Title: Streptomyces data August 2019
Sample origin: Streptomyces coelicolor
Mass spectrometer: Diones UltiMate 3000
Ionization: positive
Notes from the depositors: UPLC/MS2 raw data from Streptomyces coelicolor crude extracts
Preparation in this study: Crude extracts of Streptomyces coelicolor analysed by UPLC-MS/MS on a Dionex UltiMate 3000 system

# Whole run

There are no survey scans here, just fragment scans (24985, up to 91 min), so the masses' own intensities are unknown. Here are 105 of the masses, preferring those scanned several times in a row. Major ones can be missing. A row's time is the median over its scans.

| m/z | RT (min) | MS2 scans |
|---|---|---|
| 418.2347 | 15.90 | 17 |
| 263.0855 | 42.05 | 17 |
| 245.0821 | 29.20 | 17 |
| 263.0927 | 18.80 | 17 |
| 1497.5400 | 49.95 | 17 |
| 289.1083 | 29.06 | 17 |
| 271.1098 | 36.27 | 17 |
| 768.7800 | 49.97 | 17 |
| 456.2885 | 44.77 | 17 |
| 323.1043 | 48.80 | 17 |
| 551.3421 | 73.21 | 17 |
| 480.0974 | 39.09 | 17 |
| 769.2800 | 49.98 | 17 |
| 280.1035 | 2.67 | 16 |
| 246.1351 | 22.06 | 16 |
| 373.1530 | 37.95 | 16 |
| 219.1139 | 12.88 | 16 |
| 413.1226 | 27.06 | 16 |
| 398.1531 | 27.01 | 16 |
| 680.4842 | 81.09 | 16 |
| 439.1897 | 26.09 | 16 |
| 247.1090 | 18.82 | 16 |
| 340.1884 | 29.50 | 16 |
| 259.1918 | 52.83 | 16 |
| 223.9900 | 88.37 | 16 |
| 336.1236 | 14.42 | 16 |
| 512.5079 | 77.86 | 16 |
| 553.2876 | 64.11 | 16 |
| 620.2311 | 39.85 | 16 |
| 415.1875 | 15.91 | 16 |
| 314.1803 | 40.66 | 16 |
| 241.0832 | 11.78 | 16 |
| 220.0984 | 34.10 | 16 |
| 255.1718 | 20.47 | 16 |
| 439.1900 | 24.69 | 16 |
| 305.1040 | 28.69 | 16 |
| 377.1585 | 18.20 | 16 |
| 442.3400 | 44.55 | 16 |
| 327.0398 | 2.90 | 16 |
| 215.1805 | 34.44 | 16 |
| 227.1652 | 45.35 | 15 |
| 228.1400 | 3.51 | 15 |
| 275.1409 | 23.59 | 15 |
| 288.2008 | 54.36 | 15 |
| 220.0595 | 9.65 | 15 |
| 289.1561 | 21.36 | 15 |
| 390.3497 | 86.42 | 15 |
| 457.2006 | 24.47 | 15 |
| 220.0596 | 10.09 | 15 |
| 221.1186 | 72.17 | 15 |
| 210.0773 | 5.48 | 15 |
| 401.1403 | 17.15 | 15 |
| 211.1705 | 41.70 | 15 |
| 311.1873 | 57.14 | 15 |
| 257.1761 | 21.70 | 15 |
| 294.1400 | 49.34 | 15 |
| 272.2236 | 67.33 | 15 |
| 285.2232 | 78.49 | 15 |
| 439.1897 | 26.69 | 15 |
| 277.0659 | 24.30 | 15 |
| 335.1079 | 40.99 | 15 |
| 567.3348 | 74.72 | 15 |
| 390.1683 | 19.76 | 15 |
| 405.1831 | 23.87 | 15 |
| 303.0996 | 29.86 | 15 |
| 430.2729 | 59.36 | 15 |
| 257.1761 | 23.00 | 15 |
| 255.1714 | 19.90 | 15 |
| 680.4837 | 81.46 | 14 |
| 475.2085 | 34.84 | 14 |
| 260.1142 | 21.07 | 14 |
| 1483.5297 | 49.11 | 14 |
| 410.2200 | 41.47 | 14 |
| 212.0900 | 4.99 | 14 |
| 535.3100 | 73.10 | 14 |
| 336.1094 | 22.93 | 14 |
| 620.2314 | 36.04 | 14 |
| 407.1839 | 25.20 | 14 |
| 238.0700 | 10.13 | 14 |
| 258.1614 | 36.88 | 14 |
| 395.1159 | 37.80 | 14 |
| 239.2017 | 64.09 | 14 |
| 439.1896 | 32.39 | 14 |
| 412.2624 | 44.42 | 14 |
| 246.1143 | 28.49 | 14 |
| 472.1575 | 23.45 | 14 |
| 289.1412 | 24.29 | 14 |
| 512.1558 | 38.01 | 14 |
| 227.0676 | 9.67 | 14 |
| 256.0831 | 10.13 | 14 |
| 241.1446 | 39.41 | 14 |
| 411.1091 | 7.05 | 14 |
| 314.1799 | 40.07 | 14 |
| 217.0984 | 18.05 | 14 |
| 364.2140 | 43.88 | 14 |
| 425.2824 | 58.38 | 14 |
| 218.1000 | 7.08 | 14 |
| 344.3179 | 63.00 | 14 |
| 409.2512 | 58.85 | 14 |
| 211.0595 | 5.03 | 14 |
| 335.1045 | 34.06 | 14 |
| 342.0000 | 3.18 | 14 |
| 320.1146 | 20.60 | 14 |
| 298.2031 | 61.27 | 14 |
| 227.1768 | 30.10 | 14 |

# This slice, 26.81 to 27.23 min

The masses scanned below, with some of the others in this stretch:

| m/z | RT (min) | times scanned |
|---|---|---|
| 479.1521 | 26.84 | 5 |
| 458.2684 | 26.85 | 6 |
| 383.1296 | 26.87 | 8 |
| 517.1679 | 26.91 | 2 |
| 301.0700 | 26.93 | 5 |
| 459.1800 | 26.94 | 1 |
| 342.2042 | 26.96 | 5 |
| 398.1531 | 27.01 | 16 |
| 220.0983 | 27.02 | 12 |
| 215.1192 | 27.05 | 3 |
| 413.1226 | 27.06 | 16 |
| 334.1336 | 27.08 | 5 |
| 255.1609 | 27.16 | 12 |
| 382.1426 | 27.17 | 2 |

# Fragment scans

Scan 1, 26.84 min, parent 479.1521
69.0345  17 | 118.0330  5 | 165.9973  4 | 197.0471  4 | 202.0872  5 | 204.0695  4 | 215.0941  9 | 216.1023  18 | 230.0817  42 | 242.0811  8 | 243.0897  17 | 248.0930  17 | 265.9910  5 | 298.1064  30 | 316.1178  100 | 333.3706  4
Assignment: Ranked ion formulas (unconfirmed): C18H27N2O13+, score 0.12. Low-mass fragments fit 69.0345 C4H5O+.

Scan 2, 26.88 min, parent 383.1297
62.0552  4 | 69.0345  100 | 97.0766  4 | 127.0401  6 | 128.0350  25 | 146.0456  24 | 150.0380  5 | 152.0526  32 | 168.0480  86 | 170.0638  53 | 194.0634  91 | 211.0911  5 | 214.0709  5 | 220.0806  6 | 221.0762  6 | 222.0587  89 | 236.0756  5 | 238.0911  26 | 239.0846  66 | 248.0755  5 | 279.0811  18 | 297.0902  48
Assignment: Ion C17H23N2O6S+, likely [M+H]+ of C17H22N2O6S; structure open. Class: Carboxylic acids and derivatives.
Fragment ions: 69.0345: C4H5O+; 97.0766: C5H9N2+; 127.0401: C6H7O3+; 128.0350: C5H6NO3+; 146.0456: C5H8NO4+; 150.0380: C8H8NS+; 152.0526: C8H10NS+; 168.0480: C8H10NOS+; 170.0638: C8H12NOS+; 194.0634: C10H12NOS+ loss of C7H11NO5; 211.0911: C10H15N2OS+ loss of C7H8O5; 214.0709: C9H12NO5+ loss of C8H11NOS; 220.0806: C12H14NOS+ loss of C5H9NO5; 222.0587: C11H12NO2S+ loss of C6H11NO4; 236.0756: C12H14NO2S+ loss of C5H9NO4; 238.0911: C12H16NO2S+ loss of C5H7NO4; 239.0846: C11H15N2O2S+ loss of C6H8O4; 248.0755: C13H14NO2S+ loss of C4H9NO4; 279.0811: C13H15N2O3S+ loss of C4H8O3; 297.0902: C13H17N2O4S+ loss of C4H6O2

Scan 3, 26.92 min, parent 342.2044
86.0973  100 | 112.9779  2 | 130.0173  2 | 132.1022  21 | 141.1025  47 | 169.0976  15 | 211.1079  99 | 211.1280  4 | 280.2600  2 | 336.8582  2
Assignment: Ion C16H28N3O5+, likely [M+H]+ of C16H27N3O5; structure open. Class: Carboxylic acids and derivatives.
Fragment ions: 86.0973: C5H12N+; 132.1022: C6H14NO2+; 141.1025: C7H13N2O+; 169.0976: C8H13N2O2+ loss of C8H15NO3; 211.1079: C10H15N2O3+ loss of C6H13NO2

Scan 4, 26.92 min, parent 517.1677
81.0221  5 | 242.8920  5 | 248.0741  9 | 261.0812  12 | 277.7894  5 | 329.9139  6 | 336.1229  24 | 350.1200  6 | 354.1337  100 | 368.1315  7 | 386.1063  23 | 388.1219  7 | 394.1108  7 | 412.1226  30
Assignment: Ion C25H29N2O8S+, likely [M+H]+ of C25H28N2O8S; structure open.
Fragment ions: 248.0741: C13H14NO2S+; 261.0812: C11H17O5S+; 336.1229: C20H18NO4+ loss of C5H11NO4S; 368.1315: C21H22NO3S+ loss of C4H7NO5; 386.1063: C20H20NO5S+ loss of C5H9NO3; 388.1219: C20H22NO5S+ loss of C5H7NO3; 394.1108: C22H20NO4S+ loss of C3H9NO4; 412.1226: C22H22NO5S+ loss of C3H7NO3

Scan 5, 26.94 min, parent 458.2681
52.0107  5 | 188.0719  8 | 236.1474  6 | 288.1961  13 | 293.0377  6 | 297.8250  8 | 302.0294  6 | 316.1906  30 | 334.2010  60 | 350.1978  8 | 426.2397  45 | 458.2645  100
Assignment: Ranked ion formulas (unconfirmed): C23H41NO6P+, score 0.49; C25H36N3O5+, score 0.27. Precursor loses CH4O to 426.2397.

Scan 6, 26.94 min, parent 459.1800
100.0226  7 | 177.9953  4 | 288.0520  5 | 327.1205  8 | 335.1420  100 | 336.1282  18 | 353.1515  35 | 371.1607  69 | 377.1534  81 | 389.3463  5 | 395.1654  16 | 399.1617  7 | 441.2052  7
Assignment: No annotation.

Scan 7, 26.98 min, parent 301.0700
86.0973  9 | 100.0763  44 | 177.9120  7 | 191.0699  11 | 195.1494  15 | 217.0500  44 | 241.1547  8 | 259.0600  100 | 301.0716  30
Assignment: Low-mass fragments fit 100.0763 C5H10NO+, 86.0973 C5H12N+.

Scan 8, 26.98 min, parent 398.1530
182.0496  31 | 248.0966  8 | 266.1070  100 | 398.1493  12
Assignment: [M+H]+ of C16H23N5O5S, probably 2-Methylthioribosyl-trans-zeatin, CSc1nc(NCC=C(C)CO)c2ncn(C3OC(CO)C(O)C3O)c2n1.
Candidates for C16H23N5O5S [M+H]+, with the chance of each: 2-Methylthioribosyl-trans-zeatin, CSc1nc(NCC=C(C)CO)c2ncn(C3OC(CO)C(O)C3O)c2n1 (0.71); not listed (0.29)

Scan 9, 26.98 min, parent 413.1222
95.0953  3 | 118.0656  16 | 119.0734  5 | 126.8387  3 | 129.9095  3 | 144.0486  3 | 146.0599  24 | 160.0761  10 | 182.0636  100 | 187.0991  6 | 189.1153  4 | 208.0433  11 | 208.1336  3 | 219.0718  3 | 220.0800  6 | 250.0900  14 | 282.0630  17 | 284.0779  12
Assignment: Ion formula probably C18H25N2O5S2+.
Fragment ions: 118.0656: C8H8N+; 146.0599: C9H8NO+; 160.0761: C10H10NO+; 182.0636: C9H12NOS+; 208.0433: C10H10NO2S+; 220.0800: C12H14NOS+ loss of C6H11NO4S; 250.0900: C13H16NO2S+ loss of C5H9NO3S; 282.0630: C13H16NO2S2+ loss of C5H9NO3; 284.0779: C13H18NO2S2+ loss of C5H7NO3

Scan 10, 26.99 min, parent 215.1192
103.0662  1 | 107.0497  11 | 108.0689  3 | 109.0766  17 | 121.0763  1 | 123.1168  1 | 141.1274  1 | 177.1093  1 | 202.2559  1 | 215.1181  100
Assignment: Ion C13H15N2O+, likely [M+H]+ of C13H14N2O; structure open.
Fragment ions: 107.0497: C7H7O+ loss of C6H8N2; 108.0689: C6H8N2+•; 109.0766: C6H9N2+ loss of C7H6O; 215.1181: C13H15N2O+ precursor

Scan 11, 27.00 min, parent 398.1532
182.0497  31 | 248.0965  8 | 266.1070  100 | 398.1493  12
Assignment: [M+H]+ of C16H23N5O5S, probably 2-Methylthioribosyl-trans-zeatin, CSc1nc(NCC=C(C)CO)c2ncn(C3OC(CO)C(O)C3O)c2n1.
Candidates for C16H23N5O5S [M+H]+, with the chance of each: 2-Methylthioribosyl-trans-zeatin, CSc1nc(NCC=C(C)CO)c2ncn(C3OC(CO)C(O)C3O)c2n1 (0.71); not listed (0.29)

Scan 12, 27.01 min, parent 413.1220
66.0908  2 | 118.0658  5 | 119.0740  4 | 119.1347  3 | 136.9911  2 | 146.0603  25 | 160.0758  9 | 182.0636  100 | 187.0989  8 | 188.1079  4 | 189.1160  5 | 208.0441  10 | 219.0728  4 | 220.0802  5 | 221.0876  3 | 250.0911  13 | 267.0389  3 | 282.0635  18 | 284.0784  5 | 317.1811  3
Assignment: Ion formula probably C18H25N2O5S2+.
Fragment ions: 118.0658: C8H8N+; 146.0603: C9H8NO+; 160.0758: C10H10NO+; 182.0636: C9H12NOS+; 208.0441: C10H10NO2S+; 220.0802: C12H14NOS+ loss of C6H11NO4S; 250.0911: C13H16NO2S+ loss of C5H9NO3S; 282.0635: C13H16NO2S2+ loss of C5H9NO3; 284.0784: C13H18NO2S2+ loss of C5H7NO3

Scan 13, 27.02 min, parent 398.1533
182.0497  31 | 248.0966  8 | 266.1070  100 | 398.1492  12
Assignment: [M+H]+ of C16H23N5O5S, probably 2-Methylthioribosyl-trans-zeatin, CSc1nc(NCC=C(C)CO)c2ncn(C3OC(CO)C(O)C3O)c2n1.
Candidates for C16H23N5O5S [M+H]+, with the chance of each: 2-Methylthioribosyl-trans-zeatin, CSc1nc(NCC=C(C)CO)c2ncn(C3OC(CO)C(O)C3O)c2n1 (0.71); not listed (0.29)

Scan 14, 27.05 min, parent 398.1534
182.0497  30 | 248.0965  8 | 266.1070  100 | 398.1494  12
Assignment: [M+H]+ of C16H23N5O5S, probably 2-Methylthioribosyl-trans-zeatin, CSc1nc(NCC=C(C)CO)c2ncn(C3OC(CO)C(O)C3O)c2n1.
Candidates for C16H23N5O5S [M+H]+, with the chance of each: 2-Methylthioribosyl-trans-zeatin, CSc1nc(NCC=C(C)CO)c2ncn(C3OC(CO)C(O)C3O)c2n1 (0.71); not listed (0.29)

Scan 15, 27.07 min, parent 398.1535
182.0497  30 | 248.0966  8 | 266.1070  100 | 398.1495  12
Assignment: [M+H]+ of C16H23N5O5S, probably 2-Methylthioribosyl-trans-zeatin, CSc1nc(NCC=C(C)CO)c2ncn(C3OC(CO)C(O)C3O)c2n1.
Candidates for C16H23N5O5S [M+H]+, with the chance of each: 2-Methylthioribosyl-trans-zeatin, CSc1nc(NCC=C(C)CO)c2ncn(C3OC(CO)C(O)C3O)c2n1 (0.71); not listed (0.29)

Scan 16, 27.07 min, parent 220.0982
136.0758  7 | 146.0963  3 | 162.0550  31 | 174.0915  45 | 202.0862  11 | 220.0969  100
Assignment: Ion formula C12H14NO3+; adduct and structure open.
Fragment ions: 136.0758: C8H10NO+ loss of C4H4O2; 146.0963: C10H12N+ loss of C2H2O3; 162.0550: C9H8NO2+ loss of C3H6O; 174.0915: C11H12NO+ loss of CH2O2; 202.0862: C12H12NO2+ loss of H2O; 220.0969: C12H14NO3+ precursor

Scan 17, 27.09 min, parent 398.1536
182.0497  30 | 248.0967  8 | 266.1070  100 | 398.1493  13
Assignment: [M+H]+ of C16H23N5O5S, probably 2-Methylthioribosyl-trans-zeatin, CSc1nc(NCC=C(C)CO)c2ncn(C3OC(CO)C(O)C3O)c2n1.
Candidates for C16H23N5O5S [M+H]+, with the chance of each: 2-Methylthioribosyl-trans-zeatin, CSc1nc(NCC=C(C)CO)c2ncn(C3OC(CO)C(O)C3O)c2n1 (0.71); not listed (0.29)

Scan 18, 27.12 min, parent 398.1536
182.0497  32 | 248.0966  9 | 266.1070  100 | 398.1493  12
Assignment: [M+H]+ of C16H23N5O5S, probably 2-Methylthioribosyl-trans-zeatin, CSc1nc(NCC=C(C)CO)c2ncn(C3OC(CO)C(O)C3O)c2n1.
Candidates for C16H23N5O5S [M+H]+, with the chance of each: 2-Methylthioribosyl-trans-zeatin, CSc1nc(NCC=C(C)CO)c2ncn(C3OC(CO)C(O)C3O)c2n1 (0.71); not listed (0.29)

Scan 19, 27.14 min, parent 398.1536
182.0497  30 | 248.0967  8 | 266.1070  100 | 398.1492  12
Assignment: [M+H]+ of C16H23N5O5S, probably 2-Methylthioribosyl-trans-zeatin, CSc1nc(NCC=C(C)CO)c2ncn(C3OC(CO)C(O)C3O)c2n1.
Candidates for C16H23N5O5S [M+H]+, with the chance of each: 2-Methylthioribosyl-trans-zeatin, CSc1nc(NCC=C(C)CO)c2ncn(C3OC(CO)C(O)C3O)c2n1 (0.71); not listed (0.29)

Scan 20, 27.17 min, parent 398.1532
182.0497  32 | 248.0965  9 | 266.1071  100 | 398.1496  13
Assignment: [M+H]+ of C16H23N5O5S, probably 2-Methylthioribosyl-trans-zeatin, CSc1nc(NCC=C(C)CO)c2ncn(C3OC(CO)C(O)C3O)c2n1.
Candidates for C16H23N5O5S [M+H]+, with the chance of each: 2-Methylthioribosyl-trans-zeatin, CSc1nc(NCC=C(C)CO)c2ncn(C3OC(CO)C(O)C3O)c2n1 (0.71); not listed (0.29)

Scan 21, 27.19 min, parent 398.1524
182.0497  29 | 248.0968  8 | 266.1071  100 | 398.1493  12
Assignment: [M+H]+ of C16H23N5O5S, probably 2-Methylthioribosyl-trans-zeatin, CSc1nc(NCC=C(C)CO)c2ncn(C3OC(CO)C(O)C3O)c2n1.
Candidates for C16H23N5O5S [M+H]+, with the chance of each: 2-Methylthioribosyl-trans-zeatin, CSc1nc(NCC=C(C)CO)c2ncn(C3OC(CO)C(O)C3O)c2n1 (0.71); not listed (0.29)

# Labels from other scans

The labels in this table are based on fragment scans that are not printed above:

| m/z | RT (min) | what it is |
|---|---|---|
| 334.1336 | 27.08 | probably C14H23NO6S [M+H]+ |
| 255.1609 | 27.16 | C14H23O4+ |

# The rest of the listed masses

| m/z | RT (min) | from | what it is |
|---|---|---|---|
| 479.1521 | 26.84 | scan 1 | no label |
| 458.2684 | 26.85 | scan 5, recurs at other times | no label (perhaps background, or a peak's tail) |
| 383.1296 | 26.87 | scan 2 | probably C17H22N2O6S [M+H]+ |
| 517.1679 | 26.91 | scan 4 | probably C25H28N2O8S [M+H]+ |
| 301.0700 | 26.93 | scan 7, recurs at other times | no label (perhaps background, or a peak's tail) |
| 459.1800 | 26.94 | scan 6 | no label |
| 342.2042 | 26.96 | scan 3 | probably C16H27N3O5 [M+H]+ |
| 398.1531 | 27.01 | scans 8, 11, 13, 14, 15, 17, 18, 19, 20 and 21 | likely 2-Methylthioribosyl-trans-zeatin, C16H23N5O5S [M+H]+ |
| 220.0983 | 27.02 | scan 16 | C12H14NO3+ |
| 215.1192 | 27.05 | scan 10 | probably C13H14N2O [M+H]+ |
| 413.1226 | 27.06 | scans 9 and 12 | tentatively C18H25N2O5S2+ |
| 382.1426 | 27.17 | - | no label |